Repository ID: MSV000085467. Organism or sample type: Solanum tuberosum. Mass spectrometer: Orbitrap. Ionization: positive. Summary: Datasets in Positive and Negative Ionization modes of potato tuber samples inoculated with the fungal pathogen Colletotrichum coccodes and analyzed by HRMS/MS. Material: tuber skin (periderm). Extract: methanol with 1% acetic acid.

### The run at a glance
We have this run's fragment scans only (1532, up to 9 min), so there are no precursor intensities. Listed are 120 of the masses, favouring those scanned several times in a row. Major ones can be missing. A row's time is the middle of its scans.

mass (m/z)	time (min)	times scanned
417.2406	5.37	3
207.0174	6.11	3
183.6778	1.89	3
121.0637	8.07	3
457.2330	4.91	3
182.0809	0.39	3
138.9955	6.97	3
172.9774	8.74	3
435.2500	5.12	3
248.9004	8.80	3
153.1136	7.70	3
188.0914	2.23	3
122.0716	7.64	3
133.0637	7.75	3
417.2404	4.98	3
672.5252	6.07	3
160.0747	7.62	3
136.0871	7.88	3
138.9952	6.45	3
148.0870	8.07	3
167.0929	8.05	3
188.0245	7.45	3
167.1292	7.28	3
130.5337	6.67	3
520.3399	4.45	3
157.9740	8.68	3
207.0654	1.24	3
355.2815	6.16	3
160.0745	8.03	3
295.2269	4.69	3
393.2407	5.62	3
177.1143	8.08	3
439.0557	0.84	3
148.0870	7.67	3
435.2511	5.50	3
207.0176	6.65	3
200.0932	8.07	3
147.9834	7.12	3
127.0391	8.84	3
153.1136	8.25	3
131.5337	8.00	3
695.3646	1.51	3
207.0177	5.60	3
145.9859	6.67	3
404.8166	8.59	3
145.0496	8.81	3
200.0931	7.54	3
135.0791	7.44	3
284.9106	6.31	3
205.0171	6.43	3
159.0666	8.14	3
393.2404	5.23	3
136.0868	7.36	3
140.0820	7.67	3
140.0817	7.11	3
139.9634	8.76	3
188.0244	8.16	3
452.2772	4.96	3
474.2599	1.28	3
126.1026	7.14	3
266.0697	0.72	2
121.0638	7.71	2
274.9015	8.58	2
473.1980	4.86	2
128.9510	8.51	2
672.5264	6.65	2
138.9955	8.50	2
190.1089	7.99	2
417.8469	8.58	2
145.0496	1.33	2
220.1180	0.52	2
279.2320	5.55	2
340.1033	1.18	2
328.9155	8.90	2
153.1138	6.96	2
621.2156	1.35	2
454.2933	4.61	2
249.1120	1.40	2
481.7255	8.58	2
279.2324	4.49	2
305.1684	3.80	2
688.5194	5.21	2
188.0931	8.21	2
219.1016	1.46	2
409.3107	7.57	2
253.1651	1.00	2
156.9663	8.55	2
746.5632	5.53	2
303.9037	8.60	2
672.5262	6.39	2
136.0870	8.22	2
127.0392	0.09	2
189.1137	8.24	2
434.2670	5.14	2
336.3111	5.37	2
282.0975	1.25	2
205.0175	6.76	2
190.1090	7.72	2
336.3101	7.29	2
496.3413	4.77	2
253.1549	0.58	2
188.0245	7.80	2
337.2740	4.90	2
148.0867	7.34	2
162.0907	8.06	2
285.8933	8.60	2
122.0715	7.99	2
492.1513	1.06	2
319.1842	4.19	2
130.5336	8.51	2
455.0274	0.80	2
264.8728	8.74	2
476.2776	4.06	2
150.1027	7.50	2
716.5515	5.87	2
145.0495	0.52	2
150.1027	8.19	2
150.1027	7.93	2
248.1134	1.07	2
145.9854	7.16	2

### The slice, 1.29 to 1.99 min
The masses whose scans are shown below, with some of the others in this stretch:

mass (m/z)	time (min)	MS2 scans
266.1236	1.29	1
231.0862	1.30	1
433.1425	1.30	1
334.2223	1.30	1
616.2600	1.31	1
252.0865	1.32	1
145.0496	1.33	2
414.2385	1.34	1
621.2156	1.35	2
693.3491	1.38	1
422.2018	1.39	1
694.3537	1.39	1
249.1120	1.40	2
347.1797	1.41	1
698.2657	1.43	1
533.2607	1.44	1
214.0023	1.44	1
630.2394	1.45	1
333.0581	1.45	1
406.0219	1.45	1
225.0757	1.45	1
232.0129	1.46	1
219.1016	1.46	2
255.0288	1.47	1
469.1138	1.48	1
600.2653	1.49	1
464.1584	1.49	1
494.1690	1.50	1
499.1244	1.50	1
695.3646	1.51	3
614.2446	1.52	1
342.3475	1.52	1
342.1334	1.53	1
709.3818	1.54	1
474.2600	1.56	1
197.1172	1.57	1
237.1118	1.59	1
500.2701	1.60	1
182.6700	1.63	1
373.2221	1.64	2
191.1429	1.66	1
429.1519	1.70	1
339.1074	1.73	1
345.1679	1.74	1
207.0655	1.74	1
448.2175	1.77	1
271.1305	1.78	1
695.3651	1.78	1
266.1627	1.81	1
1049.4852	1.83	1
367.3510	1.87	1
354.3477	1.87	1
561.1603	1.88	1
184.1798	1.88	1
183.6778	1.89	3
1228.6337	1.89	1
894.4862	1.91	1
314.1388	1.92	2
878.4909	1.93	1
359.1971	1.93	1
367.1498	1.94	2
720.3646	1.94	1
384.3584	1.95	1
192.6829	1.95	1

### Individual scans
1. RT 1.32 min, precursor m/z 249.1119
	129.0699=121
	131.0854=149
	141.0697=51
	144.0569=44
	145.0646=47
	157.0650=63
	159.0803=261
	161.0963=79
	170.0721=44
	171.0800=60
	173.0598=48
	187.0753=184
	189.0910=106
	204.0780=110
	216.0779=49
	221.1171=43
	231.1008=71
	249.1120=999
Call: The ion is C14H17O4+. Confidence 1.00.
Annotated peaks: 249.1120 = C14H17O4+ (precursor); 231.1008 = C14H15O3+ loss of H2O; 221.1171 = C13H17O3+ loss of CO; 216.0779 = C13H12O3+•; 204.0780 = C12H12O3+•; 189.0910 = C12H13O2+ loss of C2H4O2; 187.0753 = C12H11O2+ loss of C2H6O2; 173.0598 = C11H9O2+ loss of C3H8O2; 171.0800 = C12H11O+ loss of C2H6O3; 170.0721 = C12H10O+•; 161.0963 = C11H13O+ loss of C3H4O3; 159.0803 = C11H11O+ loss of C3H6O3; 157.0650 = C11H9O+ loss of C3H8O3; 145.0646 = C10H9O+; 144.0569 = C10H8O+•; 141.0697 = C11H9+; 131.0854 = C10H11+; 129.0699 = C10H9+

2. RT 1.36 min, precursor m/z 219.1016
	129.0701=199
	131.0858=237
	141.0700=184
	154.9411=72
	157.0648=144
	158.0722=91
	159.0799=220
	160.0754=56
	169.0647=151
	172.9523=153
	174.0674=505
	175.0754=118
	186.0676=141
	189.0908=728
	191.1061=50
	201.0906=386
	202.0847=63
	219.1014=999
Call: The ion is C13H15O3+. Confidence 1.00.
Annotated peaks: 219.1014 = C13H15O3+ (precursor); 201.0906 = C13H13O2+ loss of H2O; 191.1061 = C12H15O2+ loss of CO; 189.0908 = C12H13O2+ loss of CH2O; 186.0676 = C12H10O2+•; 175.0754 = C11H11O2+ loss of C2H4O; 174.0674 = C11H10O2+•; 169.0647 = C12H9O+; 159.0799 = C11H11O+ loss of C2H4O2; 158.0722 = C11H10O+•; 157.0648 = C11H9O+ loss of C2H6O2; 141.0700 = C11H9+ loss of C2H6O3; 131.0858 = C10H11+ loss of C3H4O3; 129.0701 = C10H9+ loss of C3H6O3

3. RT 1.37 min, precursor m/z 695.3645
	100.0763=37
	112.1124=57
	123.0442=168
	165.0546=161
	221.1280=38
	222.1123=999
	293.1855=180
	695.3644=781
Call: The ion is C37H51N4O9+. Confidence 0.99.
Annotated peaks: 695.3644 = C37H51N4O9+ (precursor); 293.1855 = C16H25N2O3+; 222.1123 = C12H16NO3+; 165.0546 = C9H9O3+; 123.0442 = C7H7O2+; 112.1124 = C7H14N+

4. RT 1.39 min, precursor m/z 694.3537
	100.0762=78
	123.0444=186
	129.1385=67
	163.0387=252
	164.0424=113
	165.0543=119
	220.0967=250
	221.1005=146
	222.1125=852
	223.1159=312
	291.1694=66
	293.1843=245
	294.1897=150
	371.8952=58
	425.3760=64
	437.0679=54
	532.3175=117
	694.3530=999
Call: [M+H]+ of C37H48N4O9, probably O=C(C=Cc1ccc(O)c(O)c1)NCCCN(CCCCNCCCNC(=O)CCc1ccc(O)c(O)c1)C(=O)CCc1ccc(O)c(O)c1. Confidence 0.71. Likely class: Phenols. What was isolated is the M+1 isotope of that ion.

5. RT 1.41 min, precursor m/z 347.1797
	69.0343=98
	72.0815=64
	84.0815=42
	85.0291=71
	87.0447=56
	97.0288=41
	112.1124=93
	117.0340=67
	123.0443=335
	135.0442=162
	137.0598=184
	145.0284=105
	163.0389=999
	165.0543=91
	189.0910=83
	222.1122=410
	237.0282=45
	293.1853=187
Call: Fragments with one fitting formula: 112.1124 C7H14N+, 87.0447 C4H7O2+, 85.0291 C4H5O2+, 72.0815 C4H10N+, 69.0343 C4H5O+.

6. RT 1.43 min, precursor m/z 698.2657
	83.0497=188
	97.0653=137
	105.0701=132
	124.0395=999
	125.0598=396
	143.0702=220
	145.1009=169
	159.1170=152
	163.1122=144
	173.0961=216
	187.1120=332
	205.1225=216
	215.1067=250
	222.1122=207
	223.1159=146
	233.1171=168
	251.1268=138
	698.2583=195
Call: Fragments with one fitting formula: 159.1170 C12H15+, 145.1009 C11H13+, 105.0701 C8H9+. Ranked ion formulas (unconfirmed): C32H44NO16+ 0.46.

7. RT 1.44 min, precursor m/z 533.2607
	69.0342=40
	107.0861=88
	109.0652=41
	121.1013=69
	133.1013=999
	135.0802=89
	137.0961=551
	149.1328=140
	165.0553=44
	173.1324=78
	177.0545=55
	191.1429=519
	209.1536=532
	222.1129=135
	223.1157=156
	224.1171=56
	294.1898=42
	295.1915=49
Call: Tentatively CC1=CC(=O)CC(C)(C)C1C=CC(C)OC1OC(CO)C(O)C(O)C1OC1OC(CO)C(O)C(O)C1O or a related isomer (C25H40O12, [M+H]+). Confidence 0.50.
Annotated peaks: 295.1915 = C17H27O4+; 209.1536 = C13H21O2+; 191.1429 = C13H19O+; 177.0545 = C10H9O3+; 173.1324 = C13H17+; 165.0553 = C9H9O3+; 149.1328 = C11H17+; 137.0961 = C9H13O+; 135.0802 = C9H11O+; 133.1013 = C10H13+; 121.1013 = C9H13+; 109.0652 = C7H9O+; 107.0861 = C8H11+
Structure candidates for C25H40O12 [M+H]+, most likely first: CC1=CC(=O)CC(C)(C)C1C=CC(C)OC1OC(CO)C(O)C(O)C1OC1OC(CO)C(O)C(O)C1O (12%); CC1=CC(=O)CC(C)(C)C1C=CC(C)OC1OC(COC2OC(CO)C(O)C(O)C2O)C(O)C(O)C1O (11%); something else (77%)

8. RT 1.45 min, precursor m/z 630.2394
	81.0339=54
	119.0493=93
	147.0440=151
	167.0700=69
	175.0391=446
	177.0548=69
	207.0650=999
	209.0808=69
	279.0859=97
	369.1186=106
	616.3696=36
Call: C28H40NO15+; most likely C28H36O15 as [M+NH4]+. No structure assigned. Confidence 0.98.
Annotated peaks: 369.1186 = C17H21O9+; 279.0859 = C14H15O6+; 209.0808 = C11H13O4+; 207.0650 = C11H11O4+; 177.0548 = C10H9O3+; 175.0391 = C10H7O3+; 167.0700 = C9H11O3+; 147.0440 = C9H7O2+; 119.0493 = C8H7O+; 81.0339 = C5H5O+
Structure candidates for C28H36O15 [M+NH4]+, most likely first: COc1cc(C=CC(=O)OCC2OC(OC3OC=CC4(O)C(O)CC(C)(OC(C)=O)C34)C(O)C(O)C2O)cc(OC)c1O (10%); something else (90%)

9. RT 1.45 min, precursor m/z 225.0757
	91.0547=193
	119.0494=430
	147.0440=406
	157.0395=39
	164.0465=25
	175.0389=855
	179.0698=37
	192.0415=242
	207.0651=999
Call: [M+H]+, C11H12O5, COc1cc(C=CC(=O)O)cc(OC)c1O, Sinapic acid [level 2] Stereochemistry is not determined.
Annotated peaks: 207.0651 = C11H11O4+ loss of H2O; 192.0415 = C10H8O4+•; 179.0698 = C10H11O3+ loss of CH2O2; 175.0389 = C10H7O3+; 147.0440 = C9H7O2+ coumaroyl acylium; 119.0494 = C8H7O+; 91.0547 = C7H7+ benzyl/tropylium

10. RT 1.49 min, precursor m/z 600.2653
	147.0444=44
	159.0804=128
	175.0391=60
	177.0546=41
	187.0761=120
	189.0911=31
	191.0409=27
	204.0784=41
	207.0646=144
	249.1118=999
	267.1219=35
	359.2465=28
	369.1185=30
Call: Level 3: C28H38O13 | [M+NH4]+ | Lyoniresinol 9'-glucoside or isomer | COc1cc(C2c3c(cc(OC)c(O)c3OC)CC(CO)C2COC2OC(CO)C(O)C(O)C2O)cc(OC)c1O The spectrum does not separate it from COc1cc(C2c3cc(OC)c(OC4OC(CO)C(O)C(O)C4O)c(OC)c3CC(CO)C2CO)cc(OC)c1O.
Annotated peaks: 267.1219 = C14H19O5+; 249.1118 = C14H17O4+; 189.0911 = C12H13O2+; 187.0761 = C12H11O2+; 159.0804 = C11H11O+

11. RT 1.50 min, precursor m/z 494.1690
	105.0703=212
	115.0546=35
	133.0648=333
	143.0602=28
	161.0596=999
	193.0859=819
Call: C20H32NO11S+; most likely C20H28O11S as [M+NH4]+. No structure assigned. Another ion of the same compound would help confirm this. Confidence 0.81.
Annotated peaks: 193.0859 = C11H13O3+; 161.0596 = C10H9O2+; 133.0648 = C9H9O+; 105.0703 = C8H9+

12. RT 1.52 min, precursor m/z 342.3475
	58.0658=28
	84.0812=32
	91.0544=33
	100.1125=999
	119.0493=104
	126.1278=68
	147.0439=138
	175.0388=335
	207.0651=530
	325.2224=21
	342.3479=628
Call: Fragments with one fitting formula: 126.1278 C8H16N+, 100.1125 C6H14N+.

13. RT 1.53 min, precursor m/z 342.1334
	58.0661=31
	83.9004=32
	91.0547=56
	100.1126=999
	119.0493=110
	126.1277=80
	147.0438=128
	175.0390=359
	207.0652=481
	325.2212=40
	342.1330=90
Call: Ion formula probably C19H20NO5+. Confidence 0.86.
Annotated peaks: 342.1330 = C19H20NO5+ (precursor); 207.0652 = C11H11O4+; 175.0390 = C10H7O3+; 147.0438 = C9H7O2+; 119.0493 = C8H7O+; 91.0547 = C7H7+

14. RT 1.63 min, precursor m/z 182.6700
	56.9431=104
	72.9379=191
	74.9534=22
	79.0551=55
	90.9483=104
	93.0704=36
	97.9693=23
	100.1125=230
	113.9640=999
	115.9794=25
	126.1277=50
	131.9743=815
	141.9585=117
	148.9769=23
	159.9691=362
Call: Likely inorganic or metal-containing ion. Confidence 0.80.

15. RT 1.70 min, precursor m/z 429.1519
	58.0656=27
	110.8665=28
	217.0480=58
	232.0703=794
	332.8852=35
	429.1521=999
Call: Ion formula probably C21H26NaO8+. This scan alone may not settle the call. Confidence 0.81.
Annotated peaks: 429.1521 = C21H26NaO8+ (precursor); 232.0703 = C11H13NaO4+•; 217.0480 = C10H10NaO4+

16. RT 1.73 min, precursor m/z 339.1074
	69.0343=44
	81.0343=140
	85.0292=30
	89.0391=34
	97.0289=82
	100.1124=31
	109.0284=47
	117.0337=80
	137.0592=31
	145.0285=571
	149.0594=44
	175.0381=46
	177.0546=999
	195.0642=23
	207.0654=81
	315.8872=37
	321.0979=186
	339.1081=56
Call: Tentatively HY-N2723, COc1cc(C=CC(=O)OCC2OC(O)C(O)C(O)C2O)ccc1O or a related isomer (C16H20O9, [M+H-H2O]+). Confidence 0.51. Likely class: Cinnamic acids and derivatives.
Annotated peaks: 339.1081 = C16H19O8+ (precursor); 321.0979 = C16H17O7+ loss of H2O; 207.0654 = C11H11O4+; 177.0546 = C10H9O3+; 175.0381 = C10H7O3+; 149.0594 = C9H9O2+; 145.0285 = C9H5O2+; 117.0337 = C8H5O+; 109.0284 = C6H5O2+; 97.0289 = C5H5O2+; 81.0343 = C5H5O+; 69.0343 = C4H5O+
Structure candidates for C16H20O9 [M+H-H2O]+, most likely first: HY-N2723, COc1cc(C=CC(=O)OCC2OC(O)C(O)C(O)C2O)ccc1O (19%); Feruloyl Hexoside, COc1cc(C=CC(=O)OC2OC(CO)C(O)C(O)C2O)ccc1O (14%); something else (67%)

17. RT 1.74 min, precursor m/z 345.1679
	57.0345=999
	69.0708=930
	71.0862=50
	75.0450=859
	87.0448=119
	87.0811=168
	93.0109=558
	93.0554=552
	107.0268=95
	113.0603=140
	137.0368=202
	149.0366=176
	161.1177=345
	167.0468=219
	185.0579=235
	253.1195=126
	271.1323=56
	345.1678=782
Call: Fragments with one fitting formula: 93.0554 C3H9O3+, 87.0811 C5H11O+, 87.0448 C4H7O2+, 75.0450 C3H7O2+, 71.0862 C5H11+, 69.0708 C5H9+, 57.0345 C3H5O+. Ranked ion formulas (unconfirmed): C13H30O8P+ 0.11.

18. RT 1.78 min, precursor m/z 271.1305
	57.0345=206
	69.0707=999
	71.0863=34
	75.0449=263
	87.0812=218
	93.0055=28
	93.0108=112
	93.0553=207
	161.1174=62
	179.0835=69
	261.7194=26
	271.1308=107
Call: Ranked ion formulas (unconfirmed): C10H24O6P+ 0.55. If right, neutral C10H23O6P, [M+H]+. Assuming C10H24O6P+: fragments: 179.0835 C7H16O3P+, 161.1174 C8H17O3+, 93.0553 C3H9O3+, 87.0812 C5H11O+, 75.0449 C3H7O2+, 69.0707 C5H9+, 57.0345 C3H5O+.

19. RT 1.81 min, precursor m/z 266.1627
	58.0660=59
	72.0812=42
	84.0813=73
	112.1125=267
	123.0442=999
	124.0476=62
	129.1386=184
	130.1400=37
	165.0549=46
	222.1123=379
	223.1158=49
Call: Fragments with one fitting formula: 129.1386 C7H17N2+, 112.1125 C7H14N+, 84.0813 C5H10N+, 58.0660 C3H8N+.

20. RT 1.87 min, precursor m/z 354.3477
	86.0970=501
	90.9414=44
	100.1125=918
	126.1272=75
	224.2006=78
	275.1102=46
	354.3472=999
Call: Ranked ion formulas (unconfirmed): C21H44N3O+ 0.57. If right, neutral C21H43N3O, [M+H]+. Assuming C21H44N3O+: assigned product ions: 224.2006 C14H26NO+, 126.1272 C8H16N+, 100.1125 C6H14N+, 86.0970 C5H12N+.

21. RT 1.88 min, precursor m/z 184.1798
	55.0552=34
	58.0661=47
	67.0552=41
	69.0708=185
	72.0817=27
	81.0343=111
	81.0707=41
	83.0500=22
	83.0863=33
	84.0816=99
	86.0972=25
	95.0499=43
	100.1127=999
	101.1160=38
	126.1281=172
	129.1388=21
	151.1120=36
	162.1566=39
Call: Ion formula probably C10H22N3+. This spectrum alone may not be enough to confirm it. Confidence 0.60.
Annotated peaks: 126.1281 = C8H16N+ loss of C2H6N2; 100.1127 = C6H14N+ loss of C4H8N2; 84.0816 = C5H10N+; 81.0707 = C6H9+; 69.0708 = C5H9+; 67.0552 = C5H7+; 58.0661 = C3H8N+

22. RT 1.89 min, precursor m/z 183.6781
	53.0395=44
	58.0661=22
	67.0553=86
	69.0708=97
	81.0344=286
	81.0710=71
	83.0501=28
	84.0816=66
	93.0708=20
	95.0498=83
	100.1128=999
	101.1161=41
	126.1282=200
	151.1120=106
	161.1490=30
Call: No annotation.

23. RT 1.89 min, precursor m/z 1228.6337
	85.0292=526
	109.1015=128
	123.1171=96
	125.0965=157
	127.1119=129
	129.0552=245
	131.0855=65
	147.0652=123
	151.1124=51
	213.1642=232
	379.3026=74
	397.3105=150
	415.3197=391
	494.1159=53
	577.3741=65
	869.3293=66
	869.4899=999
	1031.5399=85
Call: Tentatively CC(CCC1(O)OC2CC3C4CC=C5CC(OC6OC(CO)C(OC7OC(C)C(O)C(O)C7OC7OC(CO)C(O)C(O)C7O)C(OC7OC(C)C(O)C(O)C7O)C6O)CCC5(C)C4CCC3(C)C2C1C)COC1OC(CO)C(O)C(O)C1O or a related isomer (C57H94O27, [M+NH4]+). Confidence 0.52.
Annotated peaks: 1031.5399 = C51H83O21+; 869.4899 = C45H73O16+; 869.3293 = C37H57O23+; 415.3197 = C27H43O3+; 397.3105 = C27H41O2+; 379.3026 = C27H39O+; 213.1642 = C16H21+; 151.1124 = C10H15O+; 147.0652 = C6H11O4+; 131.0855 = C10H11+; 129.0552 = C6H9O3+; 127.1119 = C8H15O+; 125.0965 = C8H13O+; 123.1171 = C9H15+; 109.1015 = C8H13+; 85.0292 = C4H5O2+

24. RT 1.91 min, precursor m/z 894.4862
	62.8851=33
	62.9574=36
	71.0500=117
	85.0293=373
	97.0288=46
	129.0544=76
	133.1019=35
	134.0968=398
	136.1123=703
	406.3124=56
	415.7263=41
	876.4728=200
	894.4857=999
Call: Precursor loses H2O to 876.4728. Fragments with one fitting formula: 136.1123 C9H14N+, 134.0968 C9H12N+, 85.0293 C4H5O2+, 71.0500 C4H7O+.

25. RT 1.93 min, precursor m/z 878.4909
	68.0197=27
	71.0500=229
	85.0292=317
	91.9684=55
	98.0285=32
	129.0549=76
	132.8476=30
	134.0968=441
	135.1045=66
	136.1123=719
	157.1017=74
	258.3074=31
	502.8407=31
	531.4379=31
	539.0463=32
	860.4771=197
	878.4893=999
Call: Fragments with one fitting formula: 157.1017 C12H13+, 136.1123 C9H14N+, 134.0968 C9H12N+, 85.0292 C4H5O2+, 71.0500 C4H7O+.

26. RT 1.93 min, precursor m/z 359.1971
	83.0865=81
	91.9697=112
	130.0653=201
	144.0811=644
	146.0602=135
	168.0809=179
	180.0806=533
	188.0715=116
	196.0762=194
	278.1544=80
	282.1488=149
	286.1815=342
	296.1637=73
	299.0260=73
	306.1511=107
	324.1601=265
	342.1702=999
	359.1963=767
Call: C20H27N2O4+; most likely C20H26N2O4 as [M+H]+. No structure assigned. Confidence 0.75.
Annotated peaks: 359.1963 = C20H27N2O4+ (precursor); 342.1702 = C20H24NO4+ loss of NH3; 324.1601 = C20H22NO3+ loss of H2O + NH3; 306.1511 = C20H20NO2+ loss of 2 H2O + NH3; 296.1637 = C19H22NO2+ loss of CH5NO2; 286.1815 = C18H24NO2+ loss of C2H3NO2; 282.1488 = C18H20NO2+ loss of C2H7NO2; 278.1544 = C19H20NO+; 196.0762 = C13H10NO+; 188.0715 = C11H10NO2+; 180.0806 = C13H10N+; 168.0809 = C12H10N+; 146.0602 = C9H8NO+; 144.0811 = C10H10N+; 130.0653 = C9H8N+; 83.0865 = C6H11+
Structure candidates for C20H26N2O4 [M+H]+, most likely first: O=C(O)CCCCCCCC1NC(C(=O)O)Cc2c1[nH]c1ccccc21 (in silico) (15%); something else (85%)

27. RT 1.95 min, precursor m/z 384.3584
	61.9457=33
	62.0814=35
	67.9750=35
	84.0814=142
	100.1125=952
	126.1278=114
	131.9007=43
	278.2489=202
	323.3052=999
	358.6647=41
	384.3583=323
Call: Ion formula probably C22H46N3O2+. Confidence 0.53.
Annotated peaks: 384.3583 = C22H46N3O2+ (precursor); 323.3052 = C20H39N2O+ loss of C2H7NO; 126.1278 = C8H16N+; 100.1125 = C6H14N+; 84.0814 = C5H10N+

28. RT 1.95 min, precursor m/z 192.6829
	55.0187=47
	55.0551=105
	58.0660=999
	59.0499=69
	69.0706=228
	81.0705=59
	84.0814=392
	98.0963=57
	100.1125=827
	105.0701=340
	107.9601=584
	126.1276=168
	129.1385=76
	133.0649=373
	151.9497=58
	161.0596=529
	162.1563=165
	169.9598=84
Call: No confident match or formula.

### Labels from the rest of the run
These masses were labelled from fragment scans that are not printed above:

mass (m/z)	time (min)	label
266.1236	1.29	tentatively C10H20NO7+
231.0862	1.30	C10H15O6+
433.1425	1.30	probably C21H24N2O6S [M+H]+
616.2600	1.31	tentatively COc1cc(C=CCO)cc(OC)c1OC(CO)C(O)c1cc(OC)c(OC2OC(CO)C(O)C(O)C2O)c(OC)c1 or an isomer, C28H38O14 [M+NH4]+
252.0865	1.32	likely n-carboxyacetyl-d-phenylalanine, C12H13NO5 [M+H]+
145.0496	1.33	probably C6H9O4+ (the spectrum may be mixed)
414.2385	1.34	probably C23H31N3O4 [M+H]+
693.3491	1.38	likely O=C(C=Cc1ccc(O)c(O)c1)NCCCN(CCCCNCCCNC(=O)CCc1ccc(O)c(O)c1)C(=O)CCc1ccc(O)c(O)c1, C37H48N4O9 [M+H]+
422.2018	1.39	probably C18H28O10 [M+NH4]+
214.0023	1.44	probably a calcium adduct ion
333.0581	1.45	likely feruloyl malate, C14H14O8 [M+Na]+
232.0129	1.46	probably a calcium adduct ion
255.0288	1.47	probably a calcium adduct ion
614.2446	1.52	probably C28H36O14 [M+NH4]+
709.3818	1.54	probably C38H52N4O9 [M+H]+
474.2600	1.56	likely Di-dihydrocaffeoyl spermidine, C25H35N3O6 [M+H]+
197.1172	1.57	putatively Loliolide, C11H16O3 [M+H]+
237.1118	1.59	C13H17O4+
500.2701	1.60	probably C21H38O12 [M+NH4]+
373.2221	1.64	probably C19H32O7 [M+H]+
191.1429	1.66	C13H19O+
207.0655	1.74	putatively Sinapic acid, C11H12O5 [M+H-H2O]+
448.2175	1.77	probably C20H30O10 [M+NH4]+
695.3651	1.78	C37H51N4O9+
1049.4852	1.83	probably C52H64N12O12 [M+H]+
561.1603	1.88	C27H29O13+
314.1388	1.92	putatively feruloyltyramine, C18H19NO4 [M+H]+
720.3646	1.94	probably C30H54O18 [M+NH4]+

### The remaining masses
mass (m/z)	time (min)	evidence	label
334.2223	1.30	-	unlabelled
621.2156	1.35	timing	probably [M+Na]+ of the molecule that gives 616.2600 (C28H38O14)
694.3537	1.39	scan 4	perhaps an isotope peak of C37H49N4O9+
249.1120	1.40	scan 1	C14H17O4+
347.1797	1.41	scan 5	unlabelled
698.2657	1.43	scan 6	unlabelled
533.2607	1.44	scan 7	tentatively CC1=CC(=O)CC(C)(C)C1C=CC(C)OC1OC(CO)C(O)C(O)C1OC1OC(CO)C(O)C(O)C1O or an isomer, C25H40O12 [M+H]+
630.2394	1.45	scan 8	probably C28H36O15 [M+NH4]+
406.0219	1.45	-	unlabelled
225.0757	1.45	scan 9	putatively Sinapic acid, C11H12O5 [M+H]+
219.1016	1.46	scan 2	C13H15O3+
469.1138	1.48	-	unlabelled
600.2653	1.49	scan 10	tentatively Lyoniresinol 9'-glucoside or an isomer, C28H38O13 [M+NH4]+
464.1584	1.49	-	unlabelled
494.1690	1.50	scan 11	probably C20H28O11S [M+NH4]+
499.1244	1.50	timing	probably [M+Na]+ of the molecule that gives 494.1690 (C20H28O11S)
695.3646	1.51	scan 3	C37H51N4O9+
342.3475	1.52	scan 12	unlabelled
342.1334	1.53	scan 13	tentatively C19H20NO5+
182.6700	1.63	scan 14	probably an inorganic or metal-containing ion
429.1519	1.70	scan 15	tentatively C21H26NaO8+
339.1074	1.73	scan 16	tentatively HY-N2723 or an isomer, C16H20O9 [M+H-H2O]+
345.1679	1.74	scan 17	unlabelled
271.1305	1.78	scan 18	unlabelled
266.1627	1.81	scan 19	unlabelled
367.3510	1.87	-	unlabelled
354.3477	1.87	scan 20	unlabelled
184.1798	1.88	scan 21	tentatively C10H22N3+
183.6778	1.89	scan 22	unlabelled
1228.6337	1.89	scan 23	tentatively CC(CCC1(O)OC2CC3C4CC=C5CC(OC6OC(CO)C(OC7OC(C)C(O)C(O)C7OC7OC(CO)C(O)C(O)C7O)C(OC7OC(C)C(O)C(O)C7O)C6O)CCC5(C)C4CCC3(C)C2C1C)COC1OC(CO)C(O)C(O)C1O or an isomer, C57H94O27 [M+NH4]+
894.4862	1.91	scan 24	unlabelled
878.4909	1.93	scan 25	unlabelled
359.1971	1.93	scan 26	probably C20H26N2O4 [M+H]+
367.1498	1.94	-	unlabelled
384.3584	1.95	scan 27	tentatively C22H46N3O2+
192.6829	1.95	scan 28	unlabelled

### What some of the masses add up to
- At 1.31 min, 2 masses probably come from one molecule, tentatively COc1cc(C=CCO)cc(OC)c1OC(CO)C(O)c1cc(OC)c(OC2OC(CO)C(O)C(O)C2O)c(OC)c1 or an isomer (C28H38O14): 616.2600 [M+NH4]+ and 621.2156 [M+Na]+.
- At 1.50 min, 2 masses probably come from one molecule, C20H28O11S: 494.1690 [M+NH4]+ and 499.1244 [M+Na]+.